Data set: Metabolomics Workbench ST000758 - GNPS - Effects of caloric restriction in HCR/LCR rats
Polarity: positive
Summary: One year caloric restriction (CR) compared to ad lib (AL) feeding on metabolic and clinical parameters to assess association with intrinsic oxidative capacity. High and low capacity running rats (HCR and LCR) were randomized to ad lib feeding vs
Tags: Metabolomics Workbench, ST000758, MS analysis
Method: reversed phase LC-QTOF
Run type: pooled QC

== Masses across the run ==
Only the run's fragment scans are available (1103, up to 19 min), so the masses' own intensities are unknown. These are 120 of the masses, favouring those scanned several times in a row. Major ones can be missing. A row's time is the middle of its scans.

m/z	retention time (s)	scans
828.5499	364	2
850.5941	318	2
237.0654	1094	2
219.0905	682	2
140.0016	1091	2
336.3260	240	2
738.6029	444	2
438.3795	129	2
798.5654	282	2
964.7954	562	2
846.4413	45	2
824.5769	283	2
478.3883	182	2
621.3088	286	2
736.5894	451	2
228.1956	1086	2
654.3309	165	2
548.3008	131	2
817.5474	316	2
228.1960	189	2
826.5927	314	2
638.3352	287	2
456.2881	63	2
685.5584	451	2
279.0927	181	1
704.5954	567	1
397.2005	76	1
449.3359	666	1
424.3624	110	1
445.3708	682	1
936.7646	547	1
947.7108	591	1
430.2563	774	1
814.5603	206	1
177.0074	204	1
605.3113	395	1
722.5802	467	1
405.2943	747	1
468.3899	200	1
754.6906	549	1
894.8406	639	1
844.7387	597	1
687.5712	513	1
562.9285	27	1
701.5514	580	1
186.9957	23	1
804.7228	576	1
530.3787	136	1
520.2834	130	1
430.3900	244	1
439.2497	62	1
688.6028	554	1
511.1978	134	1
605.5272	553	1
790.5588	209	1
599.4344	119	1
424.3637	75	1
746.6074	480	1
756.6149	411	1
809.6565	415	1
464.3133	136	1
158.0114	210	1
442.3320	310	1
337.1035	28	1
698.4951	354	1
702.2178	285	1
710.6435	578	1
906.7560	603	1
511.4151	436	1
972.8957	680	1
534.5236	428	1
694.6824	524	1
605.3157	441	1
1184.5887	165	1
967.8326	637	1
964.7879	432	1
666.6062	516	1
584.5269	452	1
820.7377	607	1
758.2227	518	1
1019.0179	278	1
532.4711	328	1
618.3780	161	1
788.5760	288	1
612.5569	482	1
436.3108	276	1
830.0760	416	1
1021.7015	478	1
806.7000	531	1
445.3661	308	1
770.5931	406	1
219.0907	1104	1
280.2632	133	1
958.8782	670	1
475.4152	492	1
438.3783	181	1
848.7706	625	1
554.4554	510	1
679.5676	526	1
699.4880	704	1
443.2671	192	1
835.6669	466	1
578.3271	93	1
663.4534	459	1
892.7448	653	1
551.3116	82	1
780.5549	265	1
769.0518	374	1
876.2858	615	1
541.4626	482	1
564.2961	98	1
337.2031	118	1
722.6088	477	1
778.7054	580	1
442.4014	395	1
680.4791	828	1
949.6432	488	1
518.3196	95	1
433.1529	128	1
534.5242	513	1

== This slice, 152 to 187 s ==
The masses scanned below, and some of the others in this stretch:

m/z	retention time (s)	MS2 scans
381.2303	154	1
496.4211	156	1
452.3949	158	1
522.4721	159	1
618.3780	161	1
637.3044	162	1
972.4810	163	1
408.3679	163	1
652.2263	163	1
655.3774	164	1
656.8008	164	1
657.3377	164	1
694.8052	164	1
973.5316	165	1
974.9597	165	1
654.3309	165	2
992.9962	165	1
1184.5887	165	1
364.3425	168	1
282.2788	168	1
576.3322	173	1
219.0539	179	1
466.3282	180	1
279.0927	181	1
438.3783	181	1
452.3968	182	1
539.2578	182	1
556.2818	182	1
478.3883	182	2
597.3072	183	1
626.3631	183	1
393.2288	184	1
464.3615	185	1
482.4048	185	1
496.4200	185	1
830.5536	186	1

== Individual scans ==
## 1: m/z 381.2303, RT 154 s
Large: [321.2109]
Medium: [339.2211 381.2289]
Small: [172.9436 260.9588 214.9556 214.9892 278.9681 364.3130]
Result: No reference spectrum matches. Candidate ion formulas, none certain: C18H37O6S+ 0.34. Neutral losses: C2H2O to 339.2211, C2H4O2 to 321.2109.

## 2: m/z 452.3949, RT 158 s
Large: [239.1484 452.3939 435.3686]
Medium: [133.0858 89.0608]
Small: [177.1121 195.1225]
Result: Ion C24H54NO6+, likely [M+NH4]+ of C24H50O6; structure open.

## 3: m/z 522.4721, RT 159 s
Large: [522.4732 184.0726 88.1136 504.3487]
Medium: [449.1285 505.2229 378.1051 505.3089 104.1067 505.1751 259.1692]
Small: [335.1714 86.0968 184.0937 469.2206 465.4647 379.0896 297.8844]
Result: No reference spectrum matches. Formula: undetermined. Small ions: 104.1067 C5H14NO+, 86.0968 C5H12N+. Possible markers: 104.1067 (choline).

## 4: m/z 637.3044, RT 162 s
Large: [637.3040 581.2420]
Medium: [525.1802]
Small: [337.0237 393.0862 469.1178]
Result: Ion formula probably C33H51O8P2+. This ion alone may not settle the call.
Peak assignments:
- 637.3040 precursor
- 581.2420 C29H43O8P2+
- 525.1802 C25H35O8P2+
- 469.1178 C21H27O8P2+
- 393.0862 C15H23O8P2+
- 337.0237 C11H15O8P2+

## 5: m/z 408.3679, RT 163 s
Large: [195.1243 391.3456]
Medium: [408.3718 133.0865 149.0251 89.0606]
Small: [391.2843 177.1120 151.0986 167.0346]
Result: Composition C22H50NO5+; not identified further. This scan alone may not settle the call.

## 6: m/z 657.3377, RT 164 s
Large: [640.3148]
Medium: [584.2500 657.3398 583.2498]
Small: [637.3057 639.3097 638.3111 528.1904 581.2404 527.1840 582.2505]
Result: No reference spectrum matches. Formula: undetermined. Neutral losses: NH3 to 640.3148.

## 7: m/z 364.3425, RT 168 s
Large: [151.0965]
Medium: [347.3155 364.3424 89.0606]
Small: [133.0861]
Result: Likely 2-[2-(2-tetradecoxyethoxy)ethoxy]ethanol, CCCCCCCCCCCCCCOCCOCCOCCO or a close isomer (C20H42O4, [M+NH4]+). Likely class: Organooxygen compounds.
Peak assignments:
- 364.3424 precursor
- 347.3155 C20H43O4+
- 151.0965 C6H15O4+

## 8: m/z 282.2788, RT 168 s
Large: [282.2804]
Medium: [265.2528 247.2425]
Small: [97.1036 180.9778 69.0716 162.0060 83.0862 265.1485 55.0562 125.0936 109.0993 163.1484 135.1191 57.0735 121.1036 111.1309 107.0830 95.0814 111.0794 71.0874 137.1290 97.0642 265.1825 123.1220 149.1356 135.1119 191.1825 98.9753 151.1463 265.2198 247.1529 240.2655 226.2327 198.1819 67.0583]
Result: Composition C18H36NO+; not identified further.

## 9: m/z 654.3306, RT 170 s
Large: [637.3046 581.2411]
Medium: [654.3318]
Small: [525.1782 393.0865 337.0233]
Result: Tentatively CC(C)(C)c1ccc(OP2(=O)OCC3(CO2)COP(=O)(Oc2ccc(C(C)(C)C)cc2C(C)(C)C)OC3)c(C(C)(C)C)c1 (C33H50O8P2, [M+NH4]+).
Structure candidates for C33H50O8P2 [M+NH4]+, most likely first:
- CC(C)(C)c1ccc(OP2(=O)OCC3(CO2)COP(=O)(Oc2ccc(C(C)(C)C)cc2C(C)(C)C)OC3)c(C(C)(C)C)c1, p=0.63
- not listed, p=0.37
Peak assignments:
- 654.3318 precursor
- 637.3046 C33H51O8P2+

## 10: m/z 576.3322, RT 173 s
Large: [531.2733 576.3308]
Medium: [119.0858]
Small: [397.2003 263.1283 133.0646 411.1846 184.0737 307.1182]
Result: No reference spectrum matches. Candidate ion formulas, none certain: C35H46NO6+ 0.66; C28H51NO9P+ 0.09. If C35H46NO6+: peaks explained: 531.2733 C33H39O6+, 397.2003 C24H29O5+, 263.1283 C15H19O4+, 133.0646 C9H9O+, 119.0858 C9H11+.

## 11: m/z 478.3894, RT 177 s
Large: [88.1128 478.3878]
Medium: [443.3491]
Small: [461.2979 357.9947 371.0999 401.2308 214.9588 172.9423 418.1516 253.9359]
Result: Ion formula probably C29H52NO4+.
Structure candidates for C29H51NO4 [M+H]+, most likely first:
- CCCCCNC(=O)CCC(C)C1CCC2C3C(O)CC4CC(O)CCC4(C)C3CC(O)C12C, p=0.13
- CCOC(=O)C1CCC2C3CCC4CC(O)C(OCC)CC4(C)C3C(NCCC(C)C)CC12C, p=0.06
- CCC(CC)NC1CCC2(C)C(C1)CC(O)C1C2CC(O)C2(C)C(C(C)CCC(=O)O)CCC12, p=0.04
- CCOC1(OCC)CCC2(C)C(CCC3C4CCC(C(=O)O)C4(C)CC(NCCC(C)C)C32)C1, p=0.04
- CCOC1(OCC)CCCC2CCC3C4CCC(C(=O)O)C4(C)CC(NCCC(C)C)C3C21C, p=0.03
- not listed, p=0.70
Peak assignments:
- 478.3878 precursor
- 88.1128 C5H14N+

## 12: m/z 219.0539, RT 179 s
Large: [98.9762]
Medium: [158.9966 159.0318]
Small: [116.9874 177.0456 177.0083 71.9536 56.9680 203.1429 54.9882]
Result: Reads as metal adduct ion.

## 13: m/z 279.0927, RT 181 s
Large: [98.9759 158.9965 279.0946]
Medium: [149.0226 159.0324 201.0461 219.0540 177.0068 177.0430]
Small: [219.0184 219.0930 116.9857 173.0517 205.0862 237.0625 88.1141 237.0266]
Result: Composition C18H16OP+; not identified further. Much of the strong signal is not assigned to this ion.

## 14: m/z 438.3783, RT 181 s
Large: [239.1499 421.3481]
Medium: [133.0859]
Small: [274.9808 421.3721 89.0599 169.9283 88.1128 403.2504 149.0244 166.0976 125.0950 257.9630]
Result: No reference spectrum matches. Formula: undetermined. Small ions: 89.0599 C4H9O2+, 88.1128 C5H14N+.

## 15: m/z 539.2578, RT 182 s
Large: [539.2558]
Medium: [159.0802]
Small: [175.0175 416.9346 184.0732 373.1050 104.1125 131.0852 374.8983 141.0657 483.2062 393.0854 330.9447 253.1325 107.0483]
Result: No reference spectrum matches. Formula: undetermined. Small ions: 141.0657 C6H9N2O2+, 131.0852 C10H11+.

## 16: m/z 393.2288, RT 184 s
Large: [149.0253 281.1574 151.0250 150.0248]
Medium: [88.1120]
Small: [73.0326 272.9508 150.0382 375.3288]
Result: Ion formula probably C22H33O6+. This scan alone may not settle the call.

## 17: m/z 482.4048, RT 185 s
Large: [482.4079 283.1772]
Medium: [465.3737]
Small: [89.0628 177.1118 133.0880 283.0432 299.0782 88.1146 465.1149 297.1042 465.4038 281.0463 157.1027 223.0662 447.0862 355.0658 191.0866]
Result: Ion C25H56NO7+, likely [M+NH4]+ of C25H52O7; structure open. This scan alone may not settle the call.
Structure candidates for C25H52O7 [M+NH4]+, most likely first:
- CCCCCCCCCCCCCOCCOCCOCCOCCOCCOCCO, p=0.21
- CCCCCCCCCCCC(C)OCCOCCOCCOCCOCCOCCO (in silico), p=0.07
- not listed, p=0.72
Peak assignments:
- 482.4079 precursor
- 283.1772 C12H27O7+
- 157.1027 C12H13+

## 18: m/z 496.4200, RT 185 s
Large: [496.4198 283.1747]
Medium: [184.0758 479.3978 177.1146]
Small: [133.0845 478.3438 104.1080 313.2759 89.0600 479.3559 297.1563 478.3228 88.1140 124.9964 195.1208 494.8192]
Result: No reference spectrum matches. Formula: undetermined. Small ions: 104.1080 C5H14NO+, 89.0600 C4H9O2+.

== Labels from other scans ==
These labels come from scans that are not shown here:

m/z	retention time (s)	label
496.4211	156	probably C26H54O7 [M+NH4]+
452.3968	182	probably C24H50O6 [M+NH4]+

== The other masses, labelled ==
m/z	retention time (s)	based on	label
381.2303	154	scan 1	unassigned
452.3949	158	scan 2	probably C24H50O6 [M+NH4]+
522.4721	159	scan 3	unassigned
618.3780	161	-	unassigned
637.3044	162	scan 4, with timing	probably [M+H]+ of the molecule that gives 654.3309 (C33H50O8P2), usually a lab contaminant
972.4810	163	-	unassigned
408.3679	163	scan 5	probably C22H50NO5+
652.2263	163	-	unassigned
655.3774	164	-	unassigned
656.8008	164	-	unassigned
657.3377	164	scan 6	unassigned
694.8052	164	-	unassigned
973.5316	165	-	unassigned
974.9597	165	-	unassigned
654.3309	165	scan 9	tentatively CC(C)(C)c1ccc(OP2(=O)OCC3(CO2)COP(=O)(Oc2ccc(C(C)(C)C)cc2C(C)(C)C)OC3)c(C(C)(C)C)c1, C33H50O8P2 [M+NH4]+, usually a lab contaminant
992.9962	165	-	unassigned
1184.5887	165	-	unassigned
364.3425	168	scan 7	likely 2-[2-(2-tetradecoxyethoxy)ethoxy]ethanol or an isomer, C20H42O4 [M+NH4]+, usually a lab contaminant
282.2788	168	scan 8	probably C18H36NO+
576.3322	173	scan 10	unassigned
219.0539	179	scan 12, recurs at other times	probably a metal adduct ion (perhaps background, or a peak's tail)
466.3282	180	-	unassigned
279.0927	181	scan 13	probably C18H16OP+ (the spectrum may be mixed)
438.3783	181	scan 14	unassigned
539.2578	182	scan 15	unassigned
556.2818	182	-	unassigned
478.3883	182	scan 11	tentatively C29H52NO4+
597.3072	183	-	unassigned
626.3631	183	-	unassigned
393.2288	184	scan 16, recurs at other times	tentatively C22H33O6+ (perhaps background, or a peak's tail)
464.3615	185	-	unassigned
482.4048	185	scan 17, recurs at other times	probably C25H52O7 [M+NH4]+ (perhaps background, or a peak's tail)
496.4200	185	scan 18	unassigned
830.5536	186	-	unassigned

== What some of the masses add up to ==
- At 165 s, 2 masses probably come from one molecule, tentatively CC(C)(C)c1ccc(OP2(=O)OCC3(CO2)COP(=O)(Oc2ccc(C(C)(C)C)cc2C(C)(C)C)OC3)c(C(C)(C)C)c1 (C33H50O8P2), usually a lab contaminant: 654.3309 [M+NH4]+ and 637.3044 [M+H]+.